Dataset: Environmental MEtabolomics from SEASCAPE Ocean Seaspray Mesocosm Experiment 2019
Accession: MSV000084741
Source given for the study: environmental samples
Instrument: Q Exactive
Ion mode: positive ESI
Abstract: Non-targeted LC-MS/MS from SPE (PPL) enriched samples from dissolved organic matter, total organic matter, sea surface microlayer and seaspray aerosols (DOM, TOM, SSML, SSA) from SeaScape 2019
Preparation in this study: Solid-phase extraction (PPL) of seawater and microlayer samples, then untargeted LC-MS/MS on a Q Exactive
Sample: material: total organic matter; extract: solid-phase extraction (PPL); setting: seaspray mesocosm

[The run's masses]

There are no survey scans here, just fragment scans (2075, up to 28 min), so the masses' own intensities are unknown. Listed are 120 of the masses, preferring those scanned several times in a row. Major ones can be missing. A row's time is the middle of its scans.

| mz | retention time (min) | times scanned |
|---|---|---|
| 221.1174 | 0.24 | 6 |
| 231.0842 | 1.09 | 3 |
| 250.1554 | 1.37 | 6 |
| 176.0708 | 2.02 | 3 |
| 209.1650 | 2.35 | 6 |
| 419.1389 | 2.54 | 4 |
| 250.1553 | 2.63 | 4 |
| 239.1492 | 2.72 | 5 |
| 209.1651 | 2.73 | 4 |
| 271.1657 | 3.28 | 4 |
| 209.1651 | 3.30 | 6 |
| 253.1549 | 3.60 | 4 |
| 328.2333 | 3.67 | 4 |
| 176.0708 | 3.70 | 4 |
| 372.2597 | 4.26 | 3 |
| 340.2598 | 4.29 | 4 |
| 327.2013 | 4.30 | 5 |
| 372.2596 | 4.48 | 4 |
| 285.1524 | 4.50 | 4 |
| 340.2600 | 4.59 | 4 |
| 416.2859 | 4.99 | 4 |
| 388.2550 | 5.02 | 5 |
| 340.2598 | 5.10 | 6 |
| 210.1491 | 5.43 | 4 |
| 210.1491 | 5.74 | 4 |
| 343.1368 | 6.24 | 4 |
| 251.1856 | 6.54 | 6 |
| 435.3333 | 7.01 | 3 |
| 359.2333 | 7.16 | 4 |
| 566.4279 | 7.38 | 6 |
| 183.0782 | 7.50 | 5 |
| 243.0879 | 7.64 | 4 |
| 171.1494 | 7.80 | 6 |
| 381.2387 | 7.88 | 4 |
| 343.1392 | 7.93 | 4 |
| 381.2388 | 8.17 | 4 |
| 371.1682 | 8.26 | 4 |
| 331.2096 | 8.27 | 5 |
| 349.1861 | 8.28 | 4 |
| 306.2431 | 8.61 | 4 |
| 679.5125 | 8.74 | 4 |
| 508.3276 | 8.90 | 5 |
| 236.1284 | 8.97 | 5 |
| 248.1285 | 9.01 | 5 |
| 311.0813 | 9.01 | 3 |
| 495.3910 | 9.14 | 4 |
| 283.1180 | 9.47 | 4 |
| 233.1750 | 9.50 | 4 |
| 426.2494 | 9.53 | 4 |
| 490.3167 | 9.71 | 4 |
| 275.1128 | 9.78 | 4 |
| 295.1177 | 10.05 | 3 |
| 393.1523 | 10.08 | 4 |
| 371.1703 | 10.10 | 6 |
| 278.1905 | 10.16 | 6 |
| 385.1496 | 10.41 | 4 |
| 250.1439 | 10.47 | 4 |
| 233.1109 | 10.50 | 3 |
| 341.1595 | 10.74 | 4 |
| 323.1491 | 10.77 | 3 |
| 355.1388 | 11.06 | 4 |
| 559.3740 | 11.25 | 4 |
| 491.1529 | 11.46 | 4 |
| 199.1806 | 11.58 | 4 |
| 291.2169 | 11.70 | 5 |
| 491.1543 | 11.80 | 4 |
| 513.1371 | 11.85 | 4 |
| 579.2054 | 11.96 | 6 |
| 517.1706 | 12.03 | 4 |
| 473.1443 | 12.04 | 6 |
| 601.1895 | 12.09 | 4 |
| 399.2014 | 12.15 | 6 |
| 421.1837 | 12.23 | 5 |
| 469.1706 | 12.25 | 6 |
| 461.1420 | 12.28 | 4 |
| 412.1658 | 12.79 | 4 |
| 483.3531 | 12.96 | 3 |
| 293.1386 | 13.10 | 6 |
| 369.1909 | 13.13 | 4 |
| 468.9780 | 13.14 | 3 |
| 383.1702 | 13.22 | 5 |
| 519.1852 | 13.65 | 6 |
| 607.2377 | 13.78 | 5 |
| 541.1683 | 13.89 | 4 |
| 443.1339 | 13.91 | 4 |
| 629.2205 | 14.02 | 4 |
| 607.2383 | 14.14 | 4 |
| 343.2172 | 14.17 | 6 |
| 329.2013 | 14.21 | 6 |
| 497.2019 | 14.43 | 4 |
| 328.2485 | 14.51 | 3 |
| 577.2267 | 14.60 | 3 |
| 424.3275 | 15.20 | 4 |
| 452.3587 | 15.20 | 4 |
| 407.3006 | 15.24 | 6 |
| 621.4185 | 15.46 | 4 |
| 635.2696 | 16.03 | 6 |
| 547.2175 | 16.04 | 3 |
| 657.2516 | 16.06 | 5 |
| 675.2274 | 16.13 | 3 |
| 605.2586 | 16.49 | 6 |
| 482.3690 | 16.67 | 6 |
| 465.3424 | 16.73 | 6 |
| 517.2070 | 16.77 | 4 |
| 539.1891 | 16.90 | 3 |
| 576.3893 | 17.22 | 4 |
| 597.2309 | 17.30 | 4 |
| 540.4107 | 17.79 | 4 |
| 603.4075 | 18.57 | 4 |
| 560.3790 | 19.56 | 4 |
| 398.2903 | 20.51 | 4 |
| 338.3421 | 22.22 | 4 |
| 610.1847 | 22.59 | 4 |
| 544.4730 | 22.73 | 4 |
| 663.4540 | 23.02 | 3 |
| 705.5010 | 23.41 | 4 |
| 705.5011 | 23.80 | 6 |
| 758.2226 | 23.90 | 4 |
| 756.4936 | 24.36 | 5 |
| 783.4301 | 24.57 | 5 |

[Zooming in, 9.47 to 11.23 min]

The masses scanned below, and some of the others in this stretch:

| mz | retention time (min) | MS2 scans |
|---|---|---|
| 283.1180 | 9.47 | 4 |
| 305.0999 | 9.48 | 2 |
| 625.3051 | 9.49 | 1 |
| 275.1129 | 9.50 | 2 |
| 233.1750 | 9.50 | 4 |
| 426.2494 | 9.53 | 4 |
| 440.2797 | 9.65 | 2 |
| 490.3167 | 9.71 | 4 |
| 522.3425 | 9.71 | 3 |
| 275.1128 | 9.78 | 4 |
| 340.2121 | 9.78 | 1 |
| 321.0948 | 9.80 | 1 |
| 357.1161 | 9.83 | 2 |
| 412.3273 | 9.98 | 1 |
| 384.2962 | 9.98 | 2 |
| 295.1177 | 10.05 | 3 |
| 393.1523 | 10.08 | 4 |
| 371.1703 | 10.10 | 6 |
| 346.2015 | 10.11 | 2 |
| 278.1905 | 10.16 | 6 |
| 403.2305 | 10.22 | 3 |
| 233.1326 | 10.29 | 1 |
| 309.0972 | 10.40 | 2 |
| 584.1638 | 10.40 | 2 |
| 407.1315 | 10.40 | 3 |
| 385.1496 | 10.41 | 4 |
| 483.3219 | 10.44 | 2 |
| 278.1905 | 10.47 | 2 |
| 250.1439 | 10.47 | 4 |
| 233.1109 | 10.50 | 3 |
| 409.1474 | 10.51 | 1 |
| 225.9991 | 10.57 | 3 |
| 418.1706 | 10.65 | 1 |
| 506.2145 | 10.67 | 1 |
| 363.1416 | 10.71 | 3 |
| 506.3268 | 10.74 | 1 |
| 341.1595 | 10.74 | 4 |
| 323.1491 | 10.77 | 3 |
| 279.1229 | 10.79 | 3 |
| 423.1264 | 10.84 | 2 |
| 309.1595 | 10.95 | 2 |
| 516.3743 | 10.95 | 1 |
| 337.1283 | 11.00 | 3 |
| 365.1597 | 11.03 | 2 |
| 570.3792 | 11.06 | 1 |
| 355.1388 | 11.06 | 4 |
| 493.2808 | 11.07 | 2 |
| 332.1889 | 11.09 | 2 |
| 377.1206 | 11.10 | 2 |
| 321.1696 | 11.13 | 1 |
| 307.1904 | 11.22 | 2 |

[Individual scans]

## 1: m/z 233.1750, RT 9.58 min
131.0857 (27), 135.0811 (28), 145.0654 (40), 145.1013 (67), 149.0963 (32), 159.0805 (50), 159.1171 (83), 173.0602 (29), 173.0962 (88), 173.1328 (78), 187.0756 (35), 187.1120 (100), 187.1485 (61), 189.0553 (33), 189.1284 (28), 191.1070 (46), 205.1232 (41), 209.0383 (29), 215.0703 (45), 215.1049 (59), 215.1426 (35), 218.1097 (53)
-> No formula scored well. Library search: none.

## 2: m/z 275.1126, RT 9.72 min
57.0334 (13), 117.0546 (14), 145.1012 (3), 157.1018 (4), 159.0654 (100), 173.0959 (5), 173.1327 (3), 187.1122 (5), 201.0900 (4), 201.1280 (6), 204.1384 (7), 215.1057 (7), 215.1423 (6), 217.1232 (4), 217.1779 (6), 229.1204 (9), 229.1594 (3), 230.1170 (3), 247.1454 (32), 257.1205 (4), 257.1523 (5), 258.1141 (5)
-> Best ion formula, uncertain: C12H19O7+. Confidence 0.57.
Peak assignments: 159.0654: C7H11O4+; 117.0546: C5H9O3+; 57.0334: C3H5O+
Candidates for C12H18O7 [M+H]+, with the chance of each: 2,3-diacetyloxypropyl 4-oxopentanoate, CC(=O)CCC(=O)OCC(COC(C)=O)OC(C)=O, p=0.09; CC(=O)CCC(=O)OC(COC(C)=O)COC(C)=O (in silico), p=0.08; none of these, p=0.83

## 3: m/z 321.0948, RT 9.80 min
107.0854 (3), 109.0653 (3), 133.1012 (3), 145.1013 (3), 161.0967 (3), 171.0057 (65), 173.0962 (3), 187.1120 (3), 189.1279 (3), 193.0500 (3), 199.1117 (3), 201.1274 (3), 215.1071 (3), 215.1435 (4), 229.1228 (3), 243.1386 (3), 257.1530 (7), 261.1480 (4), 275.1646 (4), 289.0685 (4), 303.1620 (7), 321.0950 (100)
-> Tentative formulas, best first: C14H18NaO7+ 0.11. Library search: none.

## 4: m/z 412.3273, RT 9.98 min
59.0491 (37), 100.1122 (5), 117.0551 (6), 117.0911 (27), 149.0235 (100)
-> Likely formula C20H42O7 ([M+NH4]+, ion C20H46NO7+).

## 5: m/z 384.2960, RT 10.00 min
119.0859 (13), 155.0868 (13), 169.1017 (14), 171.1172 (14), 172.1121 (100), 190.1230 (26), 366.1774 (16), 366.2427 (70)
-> By mass alone: 172.1121 C12H14N+, 171.1172 C13H15+, 169.1017 C13H13+, 119.0859 C9H11+. No formula scored well. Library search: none.

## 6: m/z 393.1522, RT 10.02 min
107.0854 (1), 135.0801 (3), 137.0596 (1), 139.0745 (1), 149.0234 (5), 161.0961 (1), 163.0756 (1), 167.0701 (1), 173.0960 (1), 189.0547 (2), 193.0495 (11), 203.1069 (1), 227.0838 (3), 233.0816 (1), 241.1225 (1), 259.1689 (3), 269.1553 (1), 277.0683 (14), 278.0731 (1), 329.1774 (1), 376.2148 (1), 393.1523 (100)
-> Likely formula C18H26O8 ([M+Na]+, ion C18H26NaO8+). Confidence 0.88. Likely class: Benzene and substituted derivatives. This scan alone may not settle the call.
Peak assignments: 393.1523: C18H26NaO8+ (precursor); 277.0683: C12H14NaO6+; 241.1225: C16H17O2+; 233.0816: C13H13O4+; 203.1069: C13H15O2+; 193.0495: C10H9O4+; 189.0547: C11H9O3+; 173.0960: C12H13O+; 167.0701: C9H11O3+; 163.0756: C10H11O2+; 161.0961: C11H13O+; 149.0234: C8H5O3+; 139.0745: C8H11O2+; 137.0596: C8H9O2+; 135.0801: C9H11O+; 107.0854: C8H11+

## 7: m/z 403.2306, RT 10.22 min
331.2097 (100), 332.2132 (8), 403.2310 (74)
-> Likely formula C18H36O8 ([M+Na]+, ion C18H36NaO8+). Confidence 0.85.
Peak assignments: 403.2310: C18H36NaO8+ (precursor); 331.2097: C15H32NaO6+ (loss of C3H4O2)

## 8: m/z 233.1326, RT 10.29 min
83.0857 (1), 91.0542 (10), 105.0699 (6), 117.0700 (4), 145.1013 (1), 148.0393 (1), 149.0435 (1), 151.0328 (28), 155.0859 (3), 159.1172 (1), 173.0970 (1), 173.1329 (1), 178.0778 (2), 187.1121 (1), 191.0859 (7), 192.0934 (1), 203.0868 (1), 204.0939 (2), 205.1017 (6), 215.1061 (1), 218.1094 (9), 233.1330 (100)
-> Best ion formula, uncertain: C18H17+. Confidence 0.81.
Peak assignments: 233.1330: C18H17+ (precursor); 218.1094: C17H14+•; 205.1017: C16H13+ (loss of C2H4); 191.0859: C15H11+ (loss of C3H6); 155.0859: C12H11+ (loss of C6H6); 117.0700: C9H9+; 105.0699: C8H9+; 91.0542: C7H7+

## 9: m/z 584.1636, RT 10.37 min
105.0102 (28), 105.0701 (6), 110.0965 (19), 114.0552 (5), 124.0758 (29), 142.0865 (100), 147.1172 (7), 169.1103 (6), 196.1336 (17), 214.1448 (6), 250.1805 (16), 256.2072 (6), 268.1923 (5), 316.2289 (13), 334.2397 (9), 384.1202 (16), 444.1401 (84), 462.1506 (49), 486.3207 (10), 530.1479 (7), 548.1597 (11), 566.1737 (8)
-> By mass alone: 147.1172 C11H15+, 142.0865 C7H12NO2+, 124.0758 C7H10NO+, 114.0552 C5H8NO2+, 110.0965 C7H12N+, 105.0701 C8H9+. No formula scored well. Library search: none.

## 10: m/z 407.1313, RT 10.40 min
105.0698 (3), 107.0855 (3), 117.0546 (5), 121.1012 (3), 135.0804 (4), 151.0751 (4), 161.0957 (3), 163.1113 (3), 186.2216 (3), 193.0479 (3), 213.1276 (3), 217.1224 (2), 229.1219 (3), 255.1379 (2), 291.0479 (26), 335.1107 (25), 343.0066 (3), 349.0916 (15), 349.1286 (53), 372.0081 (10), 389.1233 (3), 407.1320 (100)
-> Best ion formula, uncertain: C18H24NaO9+. This scan alone may not settle the call. Confidence 0.71.
Peak assignments: 407.1320: C18H24NaO9+ (precursor); 349.1286: C18H21O7+; 335.1107: C15H20NaO7+ (loss of C3H4O2); 291.0479: C12H12NaO7+; 255.1379: C17H19O2+; 229.1219: C15H17O2+; 217.1224: C14H17O2+; 213.1276: C15H17O+; 193.0479: C8H10NaO4+; 163.1113: C11H15O+; 161.0957: C11H13O+; 151.0751: C9H11O2+; 135.0804: C9H11O+; 121.1012: C9H13+; 117.0546: C5H9O3+; 107.0855: C8H11+; 105.0698: C8H9+

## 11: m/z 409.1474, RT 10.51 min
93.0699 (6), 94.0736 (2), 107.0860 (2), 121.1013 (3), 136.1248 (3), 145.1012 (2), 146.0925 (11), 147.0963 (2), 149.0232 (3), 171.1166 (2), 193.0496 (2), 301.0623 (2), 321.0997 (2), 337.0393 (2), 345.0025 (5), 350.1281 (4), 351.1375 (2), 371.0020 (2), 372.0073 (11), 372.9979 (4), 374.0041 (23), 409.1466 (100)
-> By mass alone: 171.1166 C13H15+, 146.0925 C5H12N3O2+, 145.1012 C11H13+, 121.1013 C9H13+, 107.0860 C8H11+, 93.0699 C7H9+. No formula scored well. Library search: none.

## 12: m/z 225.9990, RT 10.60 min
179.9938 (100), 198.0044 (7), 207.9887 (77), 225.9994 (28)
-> [M+H]+ of C9H7NO2S2, probably 2-(1,3-benzothiazol-2-ylsulfanyl)acetic acid, O=C(O)CSc1nc2ccccc2s1. Confidence 0.79. Likely class: Benzothiazoles.
Peak assignments: 225.9994: C9H8NO2S2+ (precursor); 207.9887: C9H6NOS2+ (loss of H2O); 198.0044: C8H8NOS2+ (loss of CO); 179.9938: C8H6NS2+ (loss of CH2O2)
Candidates for C9H7NO2S2 [M+H]+, with the chance of each: 2-(1,3-benzothiazol-2-ylsulfanyl)acetic acid, O=C(O)CSc1nc2ccccc2s1, p=0.79; none of these, p=0.21

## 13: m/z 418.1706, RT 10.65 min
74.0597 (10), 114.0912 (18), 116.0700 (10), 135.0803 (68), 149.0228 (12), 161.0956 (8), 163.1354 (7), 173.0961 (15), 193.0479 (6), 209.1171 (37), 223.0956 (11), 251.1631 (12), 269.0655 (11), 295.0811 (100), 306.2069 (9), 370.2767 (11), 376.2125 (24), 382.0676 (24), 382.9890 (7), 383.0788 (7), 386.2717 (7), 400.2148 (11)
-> Best ion formula, uncertain: C18H28NO10+. This ion alone may not settle the call.

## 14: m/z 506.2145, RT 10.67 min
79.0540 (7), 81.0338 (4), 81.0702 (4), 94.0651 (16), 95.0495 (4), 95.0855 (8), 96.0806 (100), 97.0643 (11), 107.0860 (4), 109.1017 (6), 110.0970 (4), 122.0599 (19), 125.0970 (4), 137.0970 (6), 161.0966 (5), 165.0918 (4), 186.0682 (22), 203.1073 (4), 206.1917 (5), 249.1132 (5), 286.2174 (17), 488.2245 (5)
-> By mass alone: 122.0599 C7H8NO+, 109.1017 C8H13+, 96.0806 C6H10N+, 95.0855 C7H11+, 94.0651 C6H8N+, 79.0540 C6H7+. No formula scored well. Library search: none.

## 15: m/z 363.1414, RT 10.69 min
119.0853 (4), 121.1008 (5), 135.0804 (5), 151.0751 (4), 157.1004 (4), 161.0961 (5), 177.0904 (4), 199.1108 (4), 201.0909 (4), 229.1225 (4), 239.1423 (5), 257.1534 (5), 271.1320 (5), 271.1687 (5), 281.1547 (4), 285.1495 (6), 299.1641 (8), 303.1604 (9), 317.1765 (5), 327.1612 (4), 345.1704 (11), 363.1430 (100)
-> Likely formula C17H24O7 ([M+Na]+, ion C17H24NaO7+). Confidence 0.89. Likely class: Benzene and substituted derivatives. This ion alone may not settle the call.
Peak assignments: 363.1430: C17H24NaO7+ (precursor); 271.1320: C17H19O3+; 229.1225: C15H17O2+; 201.0909: C13H13O2+; 199.1108: C14H15O+; 177.0904: C11H13O2+; 161.0961: C11H13O+; 157.1004: C12H13+; 151.0751: C9H11O2+; 135.0804: C9H11O+; 121.1008: C9H13+; 119.0853: C9H11+

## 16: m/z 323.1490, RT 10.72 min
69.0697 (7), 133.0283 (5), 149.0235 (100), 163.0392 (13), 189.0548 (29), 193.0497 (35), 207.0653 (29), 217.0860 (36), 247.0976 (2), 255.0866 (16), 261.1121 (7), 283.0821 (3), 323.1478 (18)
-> Likely formula C17H22O6 ([M+H]+, ion C17H23O6+). Confidence 0.85. Likely class: Benzene and substituted derivatives.
Peak assignments: 323.1478: C17H23O6+ (precursor); 261.1121: C15H17O4+ (loss of C2H6O2); 255.0866: C12H15O6+ (loss of C5H8); 217.0860: C13H13O3+; 207.0653: C11H11O4+; 193.0497: C10H9O4+; 189.0548: C11H9O3+; 163.0392: C9H7O3+; 149.0235: C8H5O3+; 133.0283: C8H5O2+; 69.0697: C5H9+

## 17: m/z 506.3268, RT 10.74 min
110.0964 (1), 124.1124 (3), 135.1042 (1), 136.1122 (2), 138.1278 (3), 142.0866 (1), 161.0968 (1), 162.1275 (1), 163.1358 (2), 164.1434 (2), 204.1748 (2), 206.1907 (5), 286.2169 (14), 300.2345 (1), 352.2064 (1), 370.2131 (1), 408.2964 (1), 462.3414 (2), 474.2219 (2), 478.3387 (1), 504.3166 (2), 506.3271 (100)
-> By mass alone: 164.1434 C11H18N+, 162.1275 C11H16N+, 142.0866 C7H12NO2+, 138.1278 C9H16N+, 136.1122 C9H14N+, 124.1124 C8H14N+, 110.0964 C7H12N+. Tentative formulas, best first: C32H44NO4+ 0.49. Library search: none.

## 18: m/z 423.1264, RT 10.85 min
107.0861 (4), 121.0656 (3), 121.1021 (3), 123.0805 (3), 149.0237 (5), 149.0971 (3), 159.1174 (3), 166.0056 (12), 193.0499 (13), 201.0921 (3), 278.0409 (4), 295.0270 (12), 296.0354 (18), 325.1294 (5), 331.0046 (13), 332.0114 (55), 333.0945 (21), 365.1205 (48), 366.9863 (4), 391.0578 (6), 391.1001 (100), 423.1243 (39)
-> Likely formula C18H24O10 ([M+Na]+, ion C18H24NaO10+). Confidence 0.86.
Peak assignments: 423.1243: C18H24NaO10+ (precursor); 391.1001: C17H20NaO9+ (loss of CH4O); 365.1205: C16H22NaO8+ (loss of C2H2O2); 333.0945: C15H18NaO7+ (loss of C3H6O3); 325.1294: C16H21O7+ (loss of C2H3NaO3); 193.0499: C10H9O4+; 149.0237: C8H5O3+

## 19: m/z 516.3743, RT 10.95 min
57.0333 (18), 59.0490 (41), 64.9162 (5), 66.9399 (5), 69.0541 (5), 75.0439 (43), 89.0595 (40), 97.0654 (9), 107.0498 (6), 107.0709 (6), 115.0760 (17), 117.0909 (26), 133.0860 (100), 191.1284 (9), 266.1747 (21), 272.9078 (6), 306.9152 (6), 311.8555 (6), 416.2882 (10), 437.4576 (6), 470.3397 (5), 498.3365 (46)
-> Best ion formula, uncertain: C24H54NO10+. Confidence 0.89.
Peak assignments: 266.1747: C15H24NO3+; 191.1284: C9H19O4+; 133.0860: C6H13O3+; 117.0909: C6H13O2+; 115.0760: C6H11O2+; 107.0709: C4H11O3+; 107.0498: C7H7O+; 97.0654: C6H9O+; 89.0595: C4H9O2+; 75.0439: C3H7O2+; 59.0490: C3H7O+; 57.0333: C3H5O+

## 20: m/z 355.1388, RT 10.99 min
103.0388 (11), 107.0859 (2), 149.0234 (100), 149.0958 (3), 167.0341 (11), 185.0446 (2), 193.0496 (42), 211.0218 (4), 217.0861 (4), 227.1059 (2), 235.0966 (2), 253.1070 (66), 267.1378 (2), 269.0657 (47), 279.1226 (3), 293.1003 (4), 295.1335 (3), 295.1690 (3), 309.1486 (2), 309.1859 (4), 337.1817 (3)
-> Likely formula C17H22O8 ([M+H]+, ion C17H23O8+). Confidence 0.88. Likely class: Benzene and substituted derivatives.
Peak assignments: 269.0657: C12H13O7+ (loss of C5H10O); 253.1070: C13H17O5+; 193.0496: C10H9O4+; 167.0341: C8H7O4+; 149.0234: C8H5O3+; 103.0388: C4H7O3+

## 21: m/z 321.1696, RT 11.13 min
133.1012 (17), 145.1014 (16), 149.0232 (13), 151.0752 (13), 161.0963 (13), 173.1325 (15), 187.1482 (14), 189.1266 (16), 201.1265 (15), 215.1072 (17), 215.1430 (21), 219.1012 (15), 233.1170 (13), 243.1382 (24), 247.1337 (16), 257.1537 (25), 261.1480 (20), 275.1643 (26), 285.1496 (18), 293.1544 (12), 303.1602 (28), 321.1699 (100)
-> Likely formula C18H24O5 ([M+H]+, ion C18H25O5+). Confidence 0.86.
Peak assignments: 321.1699: C18H25O5+ (precursor); 285.1496: C18H21O3+ (loss of 2 H2O); 275.1643: C17H23O3+ (loss of CH2O2); 261.1480: C16H21O3+ (loss of C2H4O2); 257.1537: C17H21O2+ (loss of CH2O2 + H2O); 247.1337: C15H19O3+ (loss of C3H6O2); 243.1382: C16H19O2+ (loss of C2H6O3); 233.1170: C14H17O3+ (loss of C4H8O2); 219.1012: C13H15O3+; 215.1430: C15H19O+; 215.1072: C14H15O2+; 201.1265: C14H17O+; 189.1266: C13H17O+; 187.1482: C14H19+; 173.1325: C13H17+; 161.0963: C11H13O+; 151.0752: C9H11O2+; 149.0232: C8H5O3+; 145.1014: C11H13+; 133.1012: C10H13+

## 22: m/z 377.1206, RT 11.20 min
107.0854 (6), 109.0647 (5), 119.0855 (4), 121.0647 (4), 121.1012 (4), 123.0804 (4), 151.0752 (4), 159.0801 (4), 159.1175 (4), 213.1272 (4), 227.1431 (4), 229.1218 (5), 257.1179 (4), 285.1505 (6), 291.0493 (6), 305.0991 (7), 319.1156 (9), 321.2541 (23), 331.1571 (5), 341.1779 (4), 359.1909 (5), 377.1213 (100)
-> This mass peaks at the same time as that of scan 20, and the two masses fit one molecule, C17H22O8, as [M+H]+ there and [M+Na]+ here. The ion is then C17H22NaO8+.
Peak assignments: 377.1213: C17H22NaO8+ (precursor); 319.1156: C15H20NaO6+ (loss of C2H2O2); 305.0991: C14H18NaO6+ (loss of C3H4O2); 257.1179: C16H17O3+; 229.1218: C15H17O2+; 213.1272: C15H17O+; 159.1175: C12H15+; 159.0801: C11H11O+; 151.0752: C9H11O2+; 123.0804: C8H11O+; 121.1012: C9H13+; 121.0647: C8H9O+; 119.0855: C9H11+; 109.0647: C7H9O+; 107.0854: C8H11+
Candidates for C17H22O8 [M+Na]+, with the chance of each: Fusarenon X, CC(=O)OC1C(O)C2OC3C=C(C)C(=O)C(O)C3(CO)C1(C)C21CO1, p=0.12; CC(=O)OCC12C(C=C(C)C(=O)C1O)OC1C(O)C(O)C2(C)C12CO2, p=0.04; none of these, p=0.84

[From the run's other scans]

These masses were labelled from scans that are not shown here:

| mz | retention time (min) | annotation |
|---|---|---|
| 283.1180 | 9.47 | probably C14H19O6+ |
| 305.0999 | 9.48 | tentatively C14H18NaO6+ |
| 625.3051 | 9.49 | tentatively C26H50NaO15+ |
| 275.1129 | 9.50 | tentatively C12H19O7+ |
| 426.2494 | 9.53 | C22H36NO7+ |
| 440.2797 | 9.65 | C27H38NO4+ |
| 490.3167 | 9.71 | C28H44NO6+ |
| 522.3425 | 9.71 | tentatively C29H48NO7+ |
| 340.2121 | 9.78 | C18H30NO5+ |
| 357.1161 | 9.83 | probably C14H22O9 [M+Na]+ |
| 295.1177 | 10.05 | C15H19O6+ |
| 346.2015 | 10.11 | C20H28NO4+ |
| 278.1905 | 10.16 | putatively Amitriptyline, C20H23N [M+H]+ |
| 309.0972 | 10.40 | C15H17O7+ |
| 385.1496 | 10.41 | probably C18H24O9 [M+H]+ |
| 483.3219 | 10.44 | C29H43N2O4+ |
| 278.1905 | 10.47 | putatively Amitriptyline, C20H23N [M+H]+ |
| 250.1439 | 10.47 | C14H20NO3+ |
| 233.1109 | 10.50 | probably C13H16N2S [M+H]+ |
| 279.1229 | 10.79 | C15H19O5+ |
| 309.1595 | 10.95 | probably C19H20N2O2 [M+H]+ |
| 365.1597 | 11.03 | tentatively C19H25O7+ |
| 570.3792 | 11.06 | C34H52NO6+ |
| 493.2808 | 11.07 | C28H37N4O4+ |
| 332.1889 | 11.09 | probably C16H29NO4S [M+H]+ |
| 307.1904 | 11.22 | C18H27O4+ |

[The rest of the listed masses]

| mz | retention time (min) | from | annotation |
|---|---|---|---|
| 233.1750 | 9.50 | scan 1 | unassigned |
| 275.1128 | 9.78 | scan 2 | tentatively C12H19O7+ |
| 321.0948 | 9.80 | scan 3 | unassigned |
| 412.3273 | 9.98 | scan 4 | probably C20H42O7 [M+NH4]+ |
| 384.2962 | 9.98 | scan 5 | unassigned |
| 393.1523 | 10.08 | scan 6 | probably C18H26O8 [M+Na]+ |
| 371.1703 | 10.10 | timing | probably [M+H]+ of the molecule that gives 393.1523 (C18H26O8) |
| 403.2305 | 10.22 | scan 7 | probably C18H36O8 [M+Na]+ |
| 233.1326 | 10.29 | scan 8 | tentatively C18H17+ |
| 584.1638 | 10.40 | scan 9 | unassigned |
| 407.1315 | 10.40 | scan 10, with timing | probably [M+Na]+ of the molecule that gives 385.1496 (C18H24O9) |
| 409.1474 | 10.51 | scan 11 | unassigned |
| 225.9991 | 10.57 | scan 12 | likely 2-(1,3-benzothiazol-2-ylsulfanyl)acetic acid, C9H7NO2S2 [M+H]+, usually a lab contaminant |
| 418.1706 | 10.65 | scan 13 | tentatively C18H28NO10+ |
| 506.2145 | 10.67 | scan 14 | unassigned |
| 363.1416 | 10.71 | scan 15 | probably C17H24O7 [M+Na]+ |
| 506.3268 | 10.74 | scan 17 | unassigned |
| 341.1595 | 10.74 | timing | probably [M+H]+ of the molecule that gives 363.1416 (C17H24O7) |
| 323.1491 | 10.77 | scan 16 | probably C17H22O6 [M+H]+ |
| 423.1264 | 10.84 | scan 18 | probably C18H24O10 [M+Na]+ |
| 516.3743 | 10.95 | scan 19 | tentatively C24H54NO10+ |
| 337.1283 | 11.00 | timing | probably [M+H-H2O]+ of the molecule that gives 355.1388 (C17H22O8) |
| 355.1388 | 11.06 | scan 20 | probably C17H22O8 [M+H]+ |
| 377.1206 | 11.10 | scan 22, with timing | probably [M+Na]+ of the molecule that gives 355.1388 (C17H22O8) |
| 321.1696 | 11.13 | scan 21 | probably C18H24O5 [M+H]+ |

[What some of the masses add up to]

- At 10.08 min, 2 masses probably come from one molecule, C18H26O8: 393.1523 [M+Na]+ and 371.1703 [M+H]+.
- At 10.41 min, 2 masses probably come from one molecule, C18H24O9: 385.1496 [M+H]+ and 407.1315 [M+Na]+.
- At 10.71 min, 2 masses probably come from one molecule, C17H24O7: 363.1416 [M+Na]+ and 341.1595 [M+H]+.
- At 11.06 min, 3 masses probably come from one molecule, C17H22O8: 355.1388 [M+H]+, 377.1206 [M+Na]+ and 337.1283 [M+H-H2O]+.